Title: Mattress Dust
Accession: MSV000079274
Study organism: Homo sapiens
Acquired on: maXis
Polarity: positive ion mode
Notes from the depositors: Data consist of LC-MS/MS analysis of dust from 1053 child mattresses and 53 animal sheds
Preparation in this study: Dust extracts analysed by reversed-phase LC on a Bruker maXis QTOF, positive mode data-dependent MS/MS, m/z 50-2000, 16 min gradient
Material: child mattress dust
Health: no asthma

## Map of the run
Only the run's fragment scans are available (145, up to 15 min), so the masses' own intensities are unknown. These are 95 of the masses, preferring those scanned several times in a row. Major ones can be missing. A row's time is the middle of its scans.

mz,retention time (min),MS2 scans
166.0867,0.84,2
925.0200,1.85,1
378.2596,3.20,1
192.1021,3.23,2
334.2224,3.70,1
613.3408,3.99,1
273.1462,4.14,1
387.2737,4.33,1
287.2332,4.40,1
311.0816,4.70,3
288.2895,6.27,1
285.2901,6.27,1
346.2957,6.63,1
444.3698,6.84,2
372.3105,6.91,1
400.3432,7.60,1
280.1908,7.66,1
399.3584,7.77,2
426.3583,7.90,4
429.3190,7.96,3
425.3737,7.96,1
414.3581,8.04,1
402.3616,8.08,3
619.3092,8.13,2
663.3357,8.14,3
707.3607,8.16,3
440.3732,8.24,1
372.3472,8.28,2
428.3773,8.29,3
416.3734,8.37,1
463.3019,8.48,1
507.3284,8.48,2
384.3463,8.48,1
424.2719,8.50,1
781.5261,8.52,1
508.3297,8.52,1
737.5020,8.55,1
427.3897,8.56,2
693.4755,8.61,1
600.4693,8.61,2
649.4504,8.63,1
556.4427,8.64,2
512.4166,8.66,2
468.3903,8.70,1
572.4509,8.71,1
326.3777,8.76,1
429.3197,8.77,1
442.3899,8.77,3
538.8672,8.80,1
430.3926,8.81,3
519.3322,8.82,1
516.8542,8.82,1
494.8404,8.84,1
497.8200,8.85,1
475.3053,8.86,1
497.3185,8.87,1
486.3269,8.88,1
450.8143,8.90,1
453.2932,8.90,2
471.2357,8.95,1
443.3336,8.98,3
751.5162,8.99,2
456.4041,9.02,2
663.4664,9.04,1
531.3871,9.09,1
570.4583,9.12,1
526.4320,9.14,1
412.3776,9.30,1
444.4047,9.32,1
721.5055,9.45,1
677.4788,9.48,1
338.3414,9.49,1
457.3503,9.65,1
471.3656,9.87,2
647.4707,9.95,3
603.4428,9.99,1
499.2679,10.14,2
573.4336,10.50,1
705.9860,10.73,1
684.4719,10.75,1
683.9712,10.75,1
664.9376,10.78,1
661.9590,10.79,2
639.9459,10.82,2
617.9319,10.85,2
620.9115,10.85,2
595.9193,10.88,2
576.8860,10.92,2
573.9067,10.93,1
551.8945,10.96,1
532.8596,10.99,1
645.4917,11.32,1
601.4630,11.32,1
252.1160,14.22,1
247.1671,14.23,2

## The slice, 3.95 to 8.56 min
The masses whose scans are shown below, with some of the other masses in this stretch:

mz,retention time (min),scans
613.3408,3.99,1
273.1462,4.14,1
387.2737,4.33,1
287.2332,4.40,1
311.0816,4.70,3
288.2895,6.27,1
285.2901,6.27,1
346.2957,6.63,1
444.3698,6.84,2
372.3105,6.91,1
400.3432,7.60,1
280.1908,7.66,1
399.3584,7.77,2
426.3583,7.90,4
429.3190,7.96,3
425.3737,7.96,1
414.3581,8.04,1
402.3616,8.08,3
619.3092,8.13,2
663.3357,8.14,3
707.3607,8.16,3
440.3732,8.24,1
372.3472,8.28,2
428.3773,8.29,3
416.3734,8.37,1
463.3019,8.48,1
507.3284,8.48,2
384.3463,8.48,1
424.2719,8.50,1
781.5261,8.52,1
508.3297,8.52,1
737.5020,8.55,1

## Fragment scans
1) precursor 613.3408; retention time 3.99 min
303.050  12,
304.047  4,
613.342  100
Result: Composition C26H54NaO14+; not identified further. Another ion of the same compound would help confirm this.

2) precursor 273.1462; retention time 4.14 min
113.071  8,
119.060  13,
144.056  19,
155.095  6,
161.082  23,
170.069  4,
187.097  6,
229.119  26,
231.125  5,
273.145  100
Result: [M+H]+ of C13H16N6O, probably 6-morpholin-4-yl-2-N-phenyl-1,3,5-triazine-2,4-diamine, Nc1nc(Nc2ccccc2)nc(N2CCOCC2)n1. Class: Triazines.
Chance of each structure for C13H16N6O [M+H]+: 6-morpholin-4-yl-2-N-phenyl-1,3,5-triazine-2,4-diamine, Nc1nc(Nc2ccccc2)nc(N2CCOCC2)n1, p=0.75; not listed, p=0.25
Fragment ions: 113.071 C5H9N2O+; 119.060 C7H7N2+; 144.056 C8H6N3+; 155.095 C6H11N4O+; 161.082 C8H9N4+; 170.069 C10H8N3+; 187.097 C10H11N4+ loss of C3H6N2O; 229.119 C11H13N6+ loss of C2H4O; 273.145 C13H17N6O+ precursor

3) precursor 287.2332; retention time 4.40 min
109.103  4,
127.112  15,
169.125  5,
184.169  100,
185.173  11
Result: [M+H]+ of C15H30N2O3, probably carboxymethyl-dimethyl-[3-(octanoylamino)propyl]azanium, CCCCCCCC(=O)NCCC[N+](C)(C)CC(=O)[O-].
Chance of each structure for C15H30N2O3 [M+H]+: carboxymethyl-dimethyl-[3-(octanoylamino)propyl]azanium, CCCCCCCC(=O)NCCC[N+](C)(C)CC(=O)[O-], p=0.82; not listed, p=0.18
Fragment ions: 127.112 C8H15O+ (*C(=O)CCCCCCC); 184.169 C11H22NO+ (*CCCNC(=O)CCCCCCC)

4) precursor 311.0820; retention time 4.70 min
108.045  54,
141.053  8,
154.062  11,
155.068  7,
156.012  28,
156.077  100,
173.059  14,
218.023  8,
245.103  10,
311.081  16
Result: [M+H]+ of C12H14N4O4S, probably Sulfadimethoxine, COc1cc(NS(=O)(=O)c2ccc(N)cc2)nc(OC)n1. Class: Benzene and substituted derivatives.
Chance of each structure for C12H14N4O4S [M+H]+: Sulfadimethoxine, COc1cc(NS(=O)(=O)c2ccc(N)cc2)nc(OC)n1, p=0.78; sulphamoprine, COc1cc(OC)nc(NS(=O)(=O)c2ccc(N)cc2)n1, p=0.09; Sulfadoxine, COc1ncnc(NS(=O)(=O)c2ccc(N)cc2)c1OC, p=0.05; not listed, p=0.08
Fragment ions: 108.045 C6H6NO+; 154.062 C6H8N3O2+ (*Nc1cc(OC)nc(OC)n1); 156.012 C6H6NO2S+ (*S(=O)(=O)c1ccc(N)cc1); 156.077 C6H10N3O2+ (*Nc1cc(OC)nc(OC)n1); 218.023 C6H8N3O4S+ (*S(=O)(=O)Nc1cc(OC)nc(OC)n1); 245.103 C12H13N4O2+ loss of H2O2S; 311.081 C12H15N4O4S+ precursor

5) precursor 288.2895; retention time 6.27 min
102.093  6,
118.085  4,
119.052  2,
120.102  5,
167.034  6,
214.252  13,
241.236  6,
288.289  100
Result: Tentatively 2,3-dihydroxypropyl-dodecyl-dimethylazanium, CCCCCCCCCCCC[N+](C)(C)CC(O)CO or a related isomer (C17H38NO2, [M]+).
Fragment ions: 102.093 C5H12NO+; 118.085 C5H12NO2+; 120.102 C5H14NO2+; 214.252 C14H32N+ loss of C3H6O2; 288.289 C17H38NO2+ precursor

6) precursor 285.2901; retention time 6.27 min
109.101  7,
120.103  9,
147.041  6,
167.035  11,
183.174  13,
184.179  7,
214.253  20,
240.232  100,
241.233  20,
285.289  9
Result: Likely formula C17H36N2O ([M+H]+, ion C17H37N2O+).
Chance of each structure for C17H36N2O [M+H]+: N-[3-(Dimethylamino)propyl]dodecanamide, CCCCCCCCCCCC(=O)NCCCN(C)C, p=0.44; not listed, p=0.56
Fragment ions: 109.101 C8H13+; 183.174 C12H23O+; 214.253 C14H32N+ loss of C3H5NO; 240.232 C15H30NO+ loss of C2H7N; 285.289 C17H37N2O+ precursor

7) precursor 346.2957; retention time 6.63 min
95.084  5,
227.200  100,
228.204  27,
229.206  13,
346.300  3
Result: Ion formula probably C19H40NO4+. A better scan would help confirm this.
Fragment ions: 95.084 C7H11+; 227.200 C14H27O2+

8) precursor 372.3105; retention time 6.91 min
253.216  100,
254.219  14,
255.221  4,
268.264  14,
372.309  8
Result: Ion formula probably C21H42NO4+.
Chance of each structure for C21H42NO4 [M]+: CCCCCCCCCCCC(CC(=O)OCC[N+](C)(C)C)OC(C)=O (in silico), p=0.11; not listed, p=0.89
Fragment ions: 253.216 C16H29O2+; 268.264 C17H34NO+; 372.309 C21H42NO4+ precursor

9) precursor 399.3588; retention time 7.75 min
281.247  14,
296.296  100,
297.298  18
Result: Likely pendecamaine, CCCCCCCCCCCCCCCC(=O)NCCC[N+](C)(C)CC(=O)[O-] or a close isomer (C23H46N2O3, [M+H]+). Class: Carboxylic acids and derivatives.
Fragment ions: 281.247 C18H33O2+; 296.296 C19H38NO+

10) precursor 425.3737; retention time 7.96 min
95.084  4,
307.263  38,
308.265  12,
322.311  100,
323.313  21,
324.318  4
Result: Tentatively CCCCCCCCC=CCCCCCCCC(=O)NCCC[N+](C)(C)CC(=O)[O-] or a related isomer (C25H48N2O3, [M+H]+).
Fragment ions: 307.263 C20H35O2+; 322.311 C21H40NO+

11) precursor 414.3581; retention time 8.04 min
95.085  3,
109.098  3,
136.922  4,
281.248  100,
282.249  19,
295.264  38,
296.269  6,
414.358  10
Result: Ion formula probably C24H48NO4+.
Chance of each structure for C24H48NO4 [M]+: 2-(3-acetyloxyheptadecanoyloxy)ethyl-trimethylazanium, CCCCCCCCCCCCCCC(CC(=O)OCC[N+](C)(C)C)OC(C)=O, p=0.13; CCCCCCCCCCCCCC(CC(=O)OCC[N+](C)(C)C)OC(=O)CC, p=0.05; not listed, p=0.82
Fragment ions: 281.248 C18H33O2+; 295.264 C19H35O2+; 414.358 C24H48NO4+ precursor

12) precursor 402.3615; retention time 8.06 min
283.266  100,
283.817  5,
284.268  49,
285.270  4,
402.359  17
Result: Ion formula probably C23H48NO4+.
Chance of each structure for C23H48NO4 [M]+: 2-hexadecanoyloxyethyl-bis(2-hydroxyethyl)-methylazanium, CCCCCCCCCCCCCCCC(=O)OCC[N+](C)(CCO)CCO, p=0.47; not listed, p=0.53
Fragment ions: 283.266 C18H35O2+; 402.359 C23H48NO4+ precursor

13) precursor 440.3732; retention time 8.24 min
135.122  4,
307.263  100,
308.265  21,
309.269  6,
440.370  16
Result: Ion formula probably C26H50NO4+.
Chance of each structure for C26H50NO4 [M]+: CCCCCC=CCC=CCCCCCCCC(=O)OCC[N+](C)(C)CCOCCO (in silico), p=0.17; not listed, p=0.83
Fragment ions: 307.263 C20H35O2+; 440.370 C26H50NO4+ precursor

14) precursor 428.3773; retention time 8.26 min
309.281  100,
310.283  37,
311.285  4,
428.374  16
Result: Tentatively CCCCCCCCC=CCCCCCCCC(=O)OCC[N+](C)(CCO)CCO or a related isomer (C25H50NO4, [M]+).
Fragment ions: 309.281 C20H37O2+; 428.374 C25H50NO4+ precursor

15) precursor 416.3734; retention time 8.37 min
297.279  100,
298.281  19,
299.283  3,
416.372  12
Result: Ion formula probably C24H50NO4+.
Chance of each structure for C24H50NO4 [M]+: CCCCCCCCCCCCCCCCC(=O)OCC[N+](C)(CCO)CCO (in silico), p=0.11; not listed, p=0.89
Fragment ions: 297.279 C19H37O2+; 416.372 C24H50NO4+ precursor

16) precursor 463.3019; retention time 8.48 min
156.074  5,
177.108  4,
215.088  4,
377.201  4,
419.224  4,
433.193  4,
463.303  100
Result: Composition C25H44NaO6+; not identified further. Another ion of the same compound would help confirm this.

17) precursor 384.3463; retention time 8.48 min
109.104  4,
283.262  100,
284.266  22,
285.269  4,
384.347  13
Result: Ion formula probably C23H46NO3+.
Fragment ions: 283.262 C18H35O2+; 384.347 C23H46NO3+ precursor

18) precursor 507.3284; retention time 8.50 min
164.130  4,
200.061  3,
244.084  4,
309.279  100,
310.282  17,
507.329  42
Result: Tentatively CCCCCCCC(=O)OC1CCC2(C)OC2C(O)C2=C(C)C(=O)OC2(OC)CC(C)=CCCC1C or a related isomer (C29H46O7, [M+H]+). A better scan would help confirm this.
Chance of each structure for C29H46O7 [M+H]+: CCCCCCCC(=O)OC1CCC2(C)OC2C(O)C2=C(C)C(=O)OC2(OC)CC(C)=CCCC1C, p=0.37; not listed, p=0.63
Fragment ions: 309.279 C20H37O2+; 507.329 C29H47O7+ precursor

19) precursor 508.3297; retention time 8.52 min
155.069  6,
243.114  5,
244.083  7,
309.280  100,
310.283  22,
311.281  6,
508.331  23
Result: Ion formula probably C29H47O7+. The selected precursor is its M+1 isotope peak.

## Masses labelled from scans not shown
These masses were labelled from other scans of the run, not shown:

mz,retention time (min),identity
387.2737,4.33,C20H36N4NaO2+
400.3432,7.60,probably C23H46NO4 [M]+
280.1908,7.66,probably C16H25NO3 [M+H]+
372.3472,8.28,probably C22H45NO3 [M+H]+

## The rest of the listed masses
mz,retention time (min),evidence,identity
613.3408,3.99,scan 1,probably C26H54NaO14+
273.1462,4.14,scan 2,"likely 6-morpholin-4-yl-2-N-phenyl-1,3,5-triazine-2,4-diamine, C13H16N6O [M+H]+"
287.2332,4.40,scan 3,"likely carboxymethyl-dimethyl-[3-(octanoylamino)propyl]azanium, C15H30N2O3 [M+H]+, usually a lab contaminant"
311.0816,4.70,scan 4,"likely Sulfadimethoxine, C12H14N4O4S [M+H]+, often an added standard"
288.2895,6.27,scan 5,"tentatively 2,3-dihydroxypropyl-dodecyl-dimethylazanium or an isomer, C17H38NO2 [M]+, usually a lab contaminant"
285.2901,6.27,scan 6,probably C17H36N2O [M+H]+
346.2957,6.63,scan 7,tentatively C19H40NO4+
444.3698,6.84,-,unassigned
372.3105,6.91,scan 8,tentatively C21H42NO4+
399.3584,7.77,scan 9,"likely pendecamaine or an isomer, C23H46N2O3 [M+H]+, usually a lab contaminant"
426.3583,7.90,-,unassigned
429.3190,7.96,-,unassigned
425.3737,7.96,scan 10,"tentatively CCCCCCCCC=CCCCCCCCC(=O)NCCC[N+](C)(C)CC(=O)[O-] or an isomer, C25H48N2O3 [M+H]+, usually a lab contaminant"
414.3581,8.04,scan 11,tentatively C24H48NO4+
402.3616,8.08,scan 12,tentatively C23H48NO4+
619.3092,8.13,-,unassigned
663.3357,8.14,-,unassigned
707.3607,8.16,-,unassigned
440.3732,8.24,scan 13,tentatively C26H50NO4+
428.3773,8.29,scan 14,"tentatively CCCCCCCCC=CCCCCCCCC(=O)OCC[N+](C)(CCO)CCO or an isomer, C25H50NO4 [M]+, usually a lab contaminant"
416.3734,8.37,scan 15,tentatively C24H50NO4+
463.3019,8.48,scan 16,probably C25H44NaO6+
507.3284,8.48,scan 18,"tentatively CCCCCCCC(=O)OC1CCC2(C)OC2C(O)C2=C(C)C(=O)OC2(OC)CC(C)=CCCC1C or an isomer, C29H46O7 [M+H]+"
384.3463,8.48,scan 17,tentatively C23H46NO3+
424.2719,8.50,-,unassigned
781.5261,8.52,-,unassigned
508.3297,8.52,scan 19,perhaps an isotope peak of C29H47O7+
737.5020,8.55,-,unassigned